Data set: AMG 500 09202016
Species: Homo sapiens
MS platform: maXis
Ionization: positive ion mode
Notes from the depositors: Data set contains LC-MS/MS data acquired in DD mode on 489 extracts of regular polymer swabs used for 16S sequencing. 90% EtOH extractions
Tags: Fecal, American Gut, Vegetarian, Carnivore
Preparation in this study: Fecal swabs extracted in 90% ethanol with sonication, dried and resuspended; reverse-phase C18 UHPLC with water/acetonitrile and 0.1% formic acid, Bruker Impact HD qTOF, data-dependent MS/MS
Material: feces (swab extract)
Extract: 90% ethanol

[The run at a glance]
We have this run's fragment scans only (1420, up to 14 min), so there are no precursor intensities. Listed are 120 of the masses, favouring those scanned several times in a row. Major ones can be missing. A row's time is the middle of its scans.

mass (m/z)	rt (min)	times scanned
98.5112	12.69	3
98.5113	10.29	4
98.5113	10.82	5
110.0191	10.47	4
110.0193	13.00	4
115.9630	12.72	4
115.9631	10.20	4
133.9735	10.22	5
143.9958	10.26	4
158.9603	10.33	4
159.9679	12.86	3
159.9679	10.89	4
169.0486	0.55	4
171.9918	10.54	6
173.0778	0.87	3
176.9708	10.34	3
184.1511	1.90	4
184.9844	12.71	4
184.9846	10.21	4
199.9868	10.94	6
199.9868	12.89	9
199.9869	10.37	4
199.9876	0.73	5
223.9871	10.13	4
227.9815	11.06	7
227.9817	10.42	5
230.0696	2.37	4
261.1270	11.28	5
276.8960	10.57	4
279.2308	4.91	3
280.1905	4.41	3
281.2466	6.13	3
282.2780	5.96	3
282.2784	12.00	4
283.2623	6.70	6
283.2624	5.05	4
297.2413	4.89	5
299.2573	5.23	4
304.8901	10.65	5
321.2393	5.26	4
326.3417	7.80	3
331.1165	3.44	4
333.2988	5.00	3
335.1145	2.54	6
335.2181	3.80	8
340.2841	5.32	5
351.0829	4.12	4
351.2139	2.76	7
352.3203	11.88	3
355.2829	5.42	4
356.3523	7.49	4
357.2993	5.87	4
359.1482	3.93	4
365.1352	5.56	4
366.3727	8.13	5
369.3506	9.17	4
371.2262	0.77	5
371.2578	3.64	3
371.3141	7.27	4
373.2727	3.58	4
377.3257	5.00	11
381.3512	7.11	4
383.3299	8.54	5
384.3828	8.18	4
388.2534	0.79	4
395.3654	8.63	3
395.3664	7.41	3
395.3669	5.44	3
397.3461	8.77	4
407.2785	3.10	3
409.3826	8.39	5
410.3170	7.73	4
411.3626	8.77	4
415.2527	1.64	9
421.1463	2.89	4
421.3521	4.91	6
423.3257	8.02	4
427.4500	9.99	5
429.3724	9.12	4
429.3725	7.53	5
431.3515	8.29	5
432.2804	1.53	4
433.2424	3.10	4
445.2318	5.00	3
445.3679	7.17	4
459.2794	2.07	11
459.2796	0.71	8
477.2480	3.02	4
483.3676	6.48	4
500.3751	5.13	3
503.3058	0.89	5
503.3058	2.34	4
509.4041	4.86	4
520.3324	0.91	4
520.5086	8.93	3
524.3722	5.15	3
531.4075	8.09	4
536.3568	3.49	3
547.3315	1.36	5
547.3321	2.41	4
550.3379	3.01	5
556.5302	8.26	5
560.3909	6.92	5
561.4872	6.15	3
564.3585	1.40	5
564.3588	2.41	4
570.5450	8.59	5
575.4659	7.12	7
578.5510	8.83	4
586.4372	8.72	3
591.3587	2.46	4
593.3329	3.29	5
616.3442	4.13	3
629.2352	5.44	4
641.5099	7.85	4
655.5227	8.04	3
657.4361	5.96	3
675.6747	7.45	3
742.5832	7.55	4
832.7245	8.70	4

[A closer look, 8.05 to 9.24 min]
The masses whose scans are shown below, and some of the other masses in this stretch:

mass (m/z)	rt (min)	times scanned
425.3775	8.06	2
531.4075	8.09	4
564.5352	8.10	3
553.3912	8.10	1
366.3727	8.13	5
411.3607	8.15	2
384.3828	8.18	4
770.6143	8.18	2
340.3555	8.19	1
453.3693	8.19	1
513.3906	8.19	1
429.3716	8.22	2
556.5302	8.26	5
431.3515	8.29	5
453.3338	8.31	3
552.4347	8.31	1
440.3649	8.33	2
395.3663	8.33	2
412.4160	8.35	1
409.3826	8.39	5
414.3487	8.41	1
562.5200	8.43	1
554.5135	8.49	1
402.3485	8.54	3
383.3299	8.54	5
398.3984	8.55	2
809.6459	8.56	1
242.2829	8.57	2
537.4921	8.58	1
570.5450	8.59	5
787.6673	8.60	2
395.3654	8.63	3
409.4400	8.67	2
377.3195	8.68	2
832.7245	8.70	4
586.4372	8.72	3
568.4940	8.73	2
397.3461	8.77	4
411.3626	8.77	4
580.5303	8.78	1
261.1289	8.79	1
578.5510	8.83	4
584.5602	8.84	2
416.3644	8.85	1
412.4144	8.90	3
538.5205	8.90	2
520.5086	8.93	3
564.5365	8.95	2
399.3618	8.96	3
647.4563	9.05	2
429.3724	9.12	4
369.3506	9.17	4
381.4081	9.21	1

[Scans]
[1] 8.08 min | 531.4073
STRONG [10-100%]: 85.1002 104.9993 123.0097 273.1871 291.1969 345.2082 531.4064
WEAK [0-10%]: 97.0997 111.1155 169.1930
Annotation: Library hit: CCCCCCCCCCCCOC(=O)CCSCCC(=O)OCCCCCCC(O)CCCCC; C30H58O5S; [M+H]+. Chain isomers are possible.
Peak assignments:
  85.1002: C6H13+
  97.0997: C7H13+
  104.9993: C3H5O2S+
  111.1155: C8H15+
  123.0097: C3H7O3S+
  169.1930: C12H25+
  273.1871: C15H29O2S+
  291.1969: C15H31O3S+
  345.2082: C18H33O4S+ loss of C12H26O
  531.4064: precursor

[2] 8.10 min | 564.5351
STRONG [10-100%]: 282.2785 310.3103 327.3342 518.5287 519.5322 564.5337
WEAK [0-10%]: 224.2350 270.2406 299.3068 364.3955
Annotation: Ion formula probably C36H70NO3+. Estimated probability 0.71.
Peak assignments:
  224.2350: C15H30N+
  270.2406: C16H32NO2+
  282.2785: C18H36NO+
  518.5287: C35H68NO+ loss of CH2O2
  564.5337: precursor

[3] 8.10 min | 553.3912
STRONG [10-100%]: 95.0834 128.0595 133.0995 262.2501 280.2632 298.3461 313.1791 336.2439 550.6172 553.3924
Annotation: Elutes with scan 1, and the two masses fit one molecule, C30H58O5S, as [M+H]+ there and [M+Na]+ here. Going by this scan only: Fragments with one fitting formula: 133.0995 C10H13+. No formula scored well. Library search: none.

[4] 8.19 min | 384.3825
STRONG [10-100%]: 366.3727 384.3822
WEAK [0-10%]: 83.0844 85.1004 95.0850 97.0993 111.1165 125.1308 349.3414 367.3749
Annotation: Ion formula probably C24H50NO2+. This scan alone may not settle the call.

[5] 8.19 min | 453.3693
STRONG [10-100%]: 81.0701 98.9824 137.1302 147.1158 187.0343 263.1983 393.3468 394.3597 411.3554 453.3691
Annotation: Losses from the precursor: C2H2O to 411.3554, C2H4O2 to 393.3468. Fragments with one fitting formula: 147.1158 C11H15+, 81.0701 C6H9+. No formula scored well. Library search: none.

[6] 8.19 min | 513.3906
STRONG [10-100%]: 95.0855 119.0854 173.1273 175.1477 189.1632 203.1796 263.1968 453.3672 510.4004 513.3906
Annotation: Ion formula probably C33H53O4+.

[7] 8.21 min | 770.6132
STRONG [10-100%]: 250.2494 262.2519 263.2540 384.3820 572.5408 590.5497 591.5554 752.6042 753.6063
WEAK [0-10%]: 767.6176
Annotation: [M+H]+ of HexCer 38:2;O3, C44H83NO9. Estimated probability 0.95.
Peak assignments:
  250.2494: C17H32N+
  262.2519: C18H32N+
  384.3820: C24H50NO2+
  590.5497: C38H72NO3+ loss of C6H12O6

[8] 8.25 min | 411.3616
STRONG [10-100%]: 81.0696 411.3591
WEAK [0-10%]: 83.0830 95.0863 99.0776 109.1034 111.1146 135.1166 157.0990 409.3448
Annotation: Ion formula probably C29H47O+.

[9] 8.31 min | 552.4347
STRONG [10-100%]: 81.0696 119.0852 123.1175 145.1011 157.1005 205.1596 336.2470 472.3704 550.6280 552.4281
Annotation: Fragments with one fitting formula: 157.1005 C12H13+, 145.1011 C11H13+, 119.0852 C9H11+, 81.0696 C6H9+. No formula scored well. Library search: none.

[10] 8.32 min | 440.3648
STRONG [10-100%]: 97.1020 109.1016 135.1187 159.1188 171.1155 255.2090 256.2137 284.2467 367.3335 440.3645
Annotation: Fragments with one fitting formula: 171.1155 C13H15+. No formula scored well. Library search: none.

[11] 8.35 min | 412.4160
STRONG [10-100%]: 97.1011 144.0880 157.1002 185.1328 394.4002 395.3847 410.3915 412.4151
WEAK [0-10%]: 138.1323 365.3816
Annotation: Fragments with one fitting formula: 157.1002 C12H13+, 97.1011 C7H13+. No formula scored well. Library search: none.

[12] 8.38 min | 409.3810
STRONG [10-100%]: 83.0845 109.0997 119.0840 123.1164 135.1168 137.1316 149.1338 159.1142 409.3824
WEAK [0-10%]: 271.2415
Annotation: Ion formula probably C30H49+. Estimated probability 0.77.
Peak assignments:
  83.0845: C6H11+
  109.0997: C8H13+
  119.0840: C9H11+
  123.1164: C9H15+
  137.1316: C10H17+
  271.2415: C20H31+ loss of C10H18
  409.3824: precursor

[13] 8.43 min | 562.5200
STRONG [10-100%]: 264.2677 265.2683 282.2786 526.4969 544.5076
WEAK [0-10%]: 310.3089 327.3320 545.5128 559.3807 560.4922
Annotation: Level 3: Cer 18:1;O2/18:2 | C36H67NO3 | [M+H]+.
Peak assignments:
  264.2677: C18H34N+
  282.2786: C18H36NO+
  310.3089: C20H40NO+
  526.4969: C36H64NO+ loss of 2 H2O
  544.5076: C36H66NO2+ loss of H2O

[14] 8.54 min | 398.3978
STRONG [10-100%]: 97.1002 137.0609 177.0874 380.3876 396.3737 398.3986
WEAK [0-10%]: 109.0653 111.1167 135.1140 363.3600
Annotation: Ion formula probably C25H52NO2+.

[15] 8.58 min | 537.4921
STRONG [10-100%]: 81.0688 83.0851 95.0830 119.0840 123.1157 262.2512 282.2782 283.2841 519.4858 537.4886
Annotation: Fragments with one fitting formula: 123.1157 C9H15+, 119.0840 C9H11+, 83.0851 C6H11+, 81.0688 C6H9+. No formula scored well. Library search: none.

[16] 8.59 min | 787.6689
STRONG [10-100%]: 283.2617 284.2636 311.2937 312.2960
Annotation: Tentatively CCCCCCCCCCCCCCCCCC(=O)OCCOCCOCCOCCOCCOCCOC(=O)CCCCCCCCCCCCCCC or a related isomer (C46H90O9, [M+H]+). Estimated probability 0.65.
Peak assignments:
  283.2617: C18H35O2+
  311.2937: C20H39O2+

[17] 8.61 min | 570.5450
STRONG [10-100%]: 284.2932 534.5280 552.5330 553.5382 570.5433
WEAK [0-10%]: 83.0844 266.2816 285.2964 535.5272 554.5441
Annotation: A weak lead: Cer 35:0;O3, C35H71NO4, [M+H]+. Estimated probability 0.52.
Peak assignments:
  83.0844: C6H11+
  266.2816: C18H36N+
  284.2932: C18H38NO+
  552.5330: C35H70NO3+ loss of H2O
  570.5433: precursor

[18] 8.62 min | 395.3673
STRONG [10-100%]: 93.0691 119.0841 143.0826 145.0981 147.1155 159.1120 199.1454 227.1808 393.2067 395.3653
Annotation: Ion formula probably C29H47+. This scan alone may not settle the call.

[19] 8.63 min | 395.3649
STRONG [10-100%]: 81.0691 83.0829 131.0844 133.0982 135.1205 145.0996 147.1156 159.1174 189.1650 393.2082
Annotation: Fragments with one fitting formula: 147.1156 C11H15+, 145.0996 C11H13+, 131.0844 C10H11+, 81.0691 C6H9+. Tentative formulas, best first: C29H47+ 0.21. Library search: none.

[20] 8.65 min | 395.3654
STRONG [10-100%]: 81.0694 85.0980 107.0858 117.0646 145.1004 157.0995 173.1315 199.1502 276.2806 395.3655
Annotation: Ion formula probably C29H47+.

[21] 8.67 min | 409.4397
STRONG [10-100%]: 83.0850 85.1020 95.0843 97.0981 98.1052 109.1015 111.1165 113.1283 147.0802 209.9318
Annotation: Ion formula probably C28H57O+.

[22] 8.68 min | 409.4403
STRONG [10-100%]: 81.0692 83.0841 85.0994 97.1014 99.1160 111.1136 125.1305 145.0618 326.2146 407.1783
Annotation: Likely formula C28H56O ([M+H]+, ion C28H57O+). This scan alone may not settle the call. Estimated probability 0.81.
Peak assignments:
  81.0692: C6H9+
  83.0841: C6H11+
  97.1014: C7H13+
  99.1160: C7H15+
  125.1305: C9H17+

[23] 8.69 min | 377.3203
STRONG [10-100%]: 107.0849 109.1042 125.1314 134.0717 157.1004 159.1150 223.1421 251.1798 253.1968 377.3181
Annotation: Likely formula C28H44O2 ([M+H-2H2O]+, ion C28H41+).

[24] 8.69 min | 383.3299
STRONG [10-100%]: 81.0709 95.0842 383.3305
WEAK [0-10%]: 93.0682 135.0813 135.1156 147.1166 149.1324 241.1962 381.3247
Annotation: Ion formula probably C27H43O+.

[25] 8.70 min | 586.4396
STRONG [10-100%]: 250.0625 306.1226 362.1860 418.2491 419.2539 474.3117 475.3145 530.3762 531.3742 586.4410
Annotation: Losses from the precursor: C4H8 to 530.3762. No formula scored well. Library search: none.

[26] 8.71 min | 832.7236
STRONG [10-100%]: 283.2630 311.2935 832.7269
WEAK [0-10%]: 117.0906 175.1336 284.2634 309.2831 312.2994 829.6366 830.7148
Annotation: Fragments with one fitting formula: 117.0906 C6H13O2+. No formula scored well. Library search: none.

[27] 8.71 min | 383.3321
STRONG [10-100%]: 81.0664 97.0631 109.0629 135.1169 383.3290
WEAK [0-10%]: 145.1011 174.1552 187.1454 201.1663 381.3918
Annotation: Ion formula probably C27H43O+. This scan alone may not settle the call.

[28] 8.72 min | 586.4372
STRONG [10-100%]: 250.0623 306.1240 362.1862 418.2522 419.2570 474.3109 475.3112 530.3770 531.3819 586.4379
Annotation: Ion formula probably C36H61NO3P+. This scan alone may not settle the call.

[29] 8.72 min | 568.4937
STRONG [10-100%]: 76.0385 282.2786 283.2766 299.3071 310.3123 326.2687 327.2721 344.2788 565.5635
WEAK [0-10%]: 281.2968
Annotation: Ion formula probably C34H66NO5+. This scan alone may not settle the call.

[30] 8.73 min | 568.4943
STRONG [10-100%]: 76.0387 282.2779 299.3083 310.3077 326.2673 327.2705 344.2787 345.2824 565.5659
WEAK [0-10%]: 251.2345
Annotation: Tentatively CC(C)CCCCCCCCCCCC(=O)OC(CCCCCCCCCCCC(C)C)CC(=O)NCC(=O)O or a related isomer (C34H65NO5, [M+H]+). Estimated probability 0.55. Class: Carboxylic acids and derivatives.
Peak assignments:
  76.0387: C2H6NO2+
  251.2345: C17H31O+
  282.2779: C18H36NO+
  310.3077: C20H40NO+
  326.2673: C19H36NO3+
  344.2787: C19H38NO4+

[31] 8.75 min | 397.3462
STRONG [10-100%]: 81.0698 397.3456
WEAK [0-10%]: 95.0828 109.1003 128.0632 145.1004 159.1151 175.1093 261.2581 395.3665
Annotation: Ion formula C28H45O+; adduct and structure open.

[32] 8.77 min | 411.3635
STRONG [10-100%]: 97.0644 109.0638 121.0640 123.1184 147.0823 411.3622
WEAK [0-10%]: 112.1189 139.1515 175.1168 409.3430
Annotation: Fragments with one fitting formula: 97.0644 C6H9O+. Tentative formulas, best first: C29H47O+ 0.27. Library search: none.

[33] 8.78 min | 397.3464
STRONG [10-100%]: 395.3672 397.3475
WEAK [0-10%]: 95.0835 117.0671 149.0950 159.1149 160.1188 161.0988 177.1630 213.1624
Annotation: Fragments with one fitting formula: 159.1149 C12H15+. No formula scored well. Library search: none.

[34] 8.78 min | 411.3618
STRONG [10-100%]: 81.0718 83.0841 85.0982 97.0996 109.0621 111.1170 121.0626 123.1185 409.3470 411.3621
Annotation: Fragments with one fitting formula: 97.0996 C7H13+, 83.0841 C6H11+. No formula scored well. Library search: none.

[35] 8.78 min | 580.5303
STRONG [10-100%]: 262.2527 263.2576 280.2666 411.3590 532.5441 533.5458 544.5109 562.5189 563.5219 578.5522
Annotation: Losses from the precursor: H2O to 562.5189. No formula scored well. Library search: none.

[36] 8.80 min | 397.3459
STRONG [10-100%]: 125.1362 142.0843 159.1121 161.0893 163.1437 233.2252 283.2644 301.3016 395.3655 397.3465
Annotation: No formula scored well. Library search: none.

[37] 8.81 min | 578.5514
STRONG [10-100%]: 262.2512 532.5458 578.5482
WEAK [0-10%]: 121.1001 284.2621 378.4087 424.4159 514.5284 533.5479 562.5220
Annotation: Ion formula probably C37H72NO3+. This scan alone may not settle the call.

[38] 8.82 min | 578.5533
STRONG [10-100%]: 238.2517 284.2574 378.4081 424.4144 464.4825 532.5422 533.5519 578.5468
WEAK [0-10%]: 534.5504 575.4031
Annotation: Ion formula probably C37H72NO3+. This scan alone may not settle the call. Estimated probability 0.69.
Peak assignments:
  238.2517: C16H32N+
  284.2574: C17H34NO2+
  378.4081: C26H52N+
  532.5422: C36H70NO+ loss of CH2O2
  578.5468: precursor

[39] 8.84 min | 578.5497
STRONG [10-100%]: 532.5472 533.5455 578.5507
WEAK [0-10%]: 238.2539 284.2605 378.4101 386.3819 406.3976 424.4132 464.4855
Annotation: No formula scored well. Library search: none.

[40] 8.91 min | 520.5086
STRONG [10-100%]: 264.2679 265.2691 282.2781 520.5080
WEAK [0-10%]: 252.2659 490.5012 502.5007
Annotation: Ion formula C34H66NO2+; adduct and structure open. Estimated probability 1.00.
Peak assignments:
  252.2659: C17H34N+
  264.2679: C18H34N+
  282.2781: C18H36NO+
  520.5080: precursor

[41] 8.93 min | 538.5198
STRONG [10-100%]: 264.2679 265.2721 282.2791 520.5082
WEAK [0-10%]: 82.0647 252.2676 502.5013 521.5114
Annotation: Cer 18:1;O2/16:0, C34H67NO3, [M+H]+; ceramide by its class-specific fragments.
Peak assignments:
  252.2676: C17H34N+
  264.2679: C18H34N+

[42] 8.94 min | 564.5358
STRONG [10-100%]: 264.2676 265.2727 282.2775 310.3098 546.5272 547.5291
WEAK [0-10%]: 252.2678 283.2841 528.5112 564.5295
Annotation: Lipid: Cer 18:1;O2/18:1 (C36H69NO3, [M+H]+). Double-bond positions are not determined.
Peak assignments:
  252.2678: C17H34N+
  264.2676: C18H34N+
  282.2775: C18H36NO+
  310.3098: C20H40NO+
  528.5112: C36H66NO+ loss of 2 H2O
  564.5295: precursor

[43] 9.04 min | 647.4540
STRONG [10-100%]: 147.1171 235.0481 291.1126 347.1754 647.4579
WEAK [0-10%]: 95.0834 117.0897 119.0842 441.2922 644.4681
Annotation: Ion formula C42H64O3P+; adduct and structure open. This scan alone may not settle the call.

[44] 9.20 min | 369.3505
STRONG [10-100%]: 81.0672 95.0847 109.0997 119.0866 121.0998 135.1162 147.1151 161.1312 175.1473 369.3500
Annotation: Ion formula C27H45+; adduct and structure open. Estimated probability 1.00.
Peak assignments:
  95.0847: C7H11+
  109.0997: C8H13+
  121.0998: C9H13+
  135.1162: C10H15+
  147.1151: C11H15+
  161.1312: C12H17+
  175.1473: C13H19+ loss of C14H26
  369.3500: precursor

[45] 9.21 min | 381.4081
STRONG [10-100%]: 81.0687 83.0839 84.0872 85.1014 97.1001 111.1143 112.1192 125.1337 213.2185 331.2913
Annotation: Ion formula probably C26H53O+. Estimated probability 0.83.
Peak assignments:
  81.0687: C6H9+
  83.0839: C6H11+
  85.1014: C6H13+
  97.1001: C7H13+
  213.2185: C14H29O+ loss of C12H24

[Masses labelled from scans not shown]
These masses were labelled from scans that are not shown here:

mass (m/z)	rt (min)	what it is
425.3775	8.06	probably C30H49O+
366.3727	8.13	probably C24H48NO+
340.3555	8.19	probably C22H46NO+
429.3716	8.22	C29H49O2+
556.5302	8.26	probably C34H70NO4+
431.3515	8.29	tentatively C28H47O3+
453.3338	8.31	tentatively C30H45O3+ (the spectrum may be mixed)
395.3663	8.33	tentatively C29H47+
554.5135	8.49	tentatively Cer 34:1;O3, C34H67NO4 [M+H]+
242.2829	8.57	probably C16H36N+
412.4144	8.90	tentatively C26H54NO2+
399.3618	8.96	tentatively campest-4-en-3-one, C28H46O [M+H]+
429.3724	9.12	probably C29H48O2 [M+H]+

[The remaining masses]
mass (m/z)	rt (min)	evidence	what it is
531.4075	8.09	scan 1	putatively CCCCCCCCCCCCOC(=O)CCSCCC(=O)OCCCCCCC(O)CCCCC or an isomer, C30H58O5S [M+H]+, usually a lab contaminant
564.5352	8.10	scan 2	tentatively C36H70NO3+
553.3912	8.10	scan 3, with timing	probably [M+Na]+ of the molecule that gives 531.4075 (putatively CCCCCCCCCCCCOC(=O)CCSCCC(=O)OCCCCCCC(O)CCCCC or an isomer), usually a lab contaminant
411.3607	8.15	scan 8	tentatively C29H47O+
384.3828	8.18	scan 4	tentatively C24H50NO2+
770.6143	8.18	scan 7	HexCer 38:2;O3, C44H83NO9 [M+H]+
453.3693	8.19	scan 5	unknown
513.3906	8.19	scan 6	tentatively C33H53O4+
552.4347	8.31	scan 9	unknown
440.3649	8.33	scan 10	unknown
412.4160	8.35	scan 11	unknown
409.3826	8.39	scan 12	tentatively C30H49+
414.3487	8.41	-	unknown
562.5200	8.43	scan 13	Cer 18:1;O2/18:2, C36H67NO3 [M+H]+
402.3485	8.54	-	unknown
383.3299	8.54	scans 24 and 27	tentatively C27H43O+
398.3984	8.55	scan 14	tentatively C25H52NO2+
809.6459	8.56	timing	probably [M+Na]+ of the molecule that gives 787.6673 (C46H90O9), usually a lab contaminant
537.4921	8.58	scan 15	unknown
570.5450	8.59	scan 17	tentatively Cer 35:0;O3, C35H71NO4 [M+H]+
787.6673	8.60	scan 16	tentatively CCCCCCCCCCCCCCCCCC(=O)OCCOCCOCCOCCOCCOCCOC(=O)CCCCCCCCCCCCCCC or an isomer, C46H90O9 [M+H]+, usually a lab contaminant
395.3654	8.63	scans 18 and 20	tentatively C29H47+
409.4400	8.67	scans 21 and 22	probably C28H56O [M+H]+
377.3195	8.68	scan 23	probably C28H44O2 [M+H-2H2O]+
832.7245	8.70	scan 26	unknown
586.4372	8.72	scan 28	tentatively C36H61NO3P+
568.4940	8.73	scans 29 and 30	tentatively CC(C)CCCCCCCCCCCC(=O)OC(CCCCCCCCCCCC(C)C)CC(=O)NCC(=O)O or an isomer, C34H65NO5 [M+H]+
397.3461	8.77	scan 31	probably C28H45O+
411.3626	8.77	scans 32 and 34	unknown
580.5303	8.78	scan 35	unknown
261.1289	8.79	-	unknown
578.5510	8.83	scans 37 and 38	tentatively C37H72NO3+
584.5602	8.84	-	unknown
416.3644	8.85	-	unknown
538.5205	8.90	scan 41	Cer 18:1;O2/16:0, C34H67NO3 [M+H]+
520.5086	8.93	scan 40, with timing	probably [M+H-H2O]+ of the molecule that gives 538.5205 (Cer 18:1;O2/16:0)
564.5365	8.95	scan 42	Cer 18:1;O2/18:1, C36H69NO3 [M+H]+
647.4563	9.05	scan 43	probably C42H64O3P+
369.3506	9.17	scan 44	C27H45+
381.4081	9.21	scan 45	tentatively C26H53O+

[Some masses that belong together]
- At 8.09 min, 2 masses probably come from one molecule, putatively CCCCCCCCCCCCOC(=O)CCSCCC(=O)OCCCCCCC(O)CCCCC or an isomer (C30H58O5S), usually a lab contaminant: 531.4075 [M+H]+ and 553.3912 [M+Na]+.
- At 8.60 min, 2 masses probably come from one molecule, tentatively CCCCCCCCCCCCCCCCCC(=O)OCCOCCOCCOCCOCCOCCOC(=O)CCCCCCCCCCCCCCC or an isomer (C46H90O9), usually a lab contaminant: 787.6673 [M+H]+ and 809.6459 [M+Na]+.
- At 8.90 min, 2 masses probably come from one molecule, Cer 18:1;O2/16:0 (C34H67NO3): 538.5205 [M+H]+ and 520.5086 [M+H-H2O]+.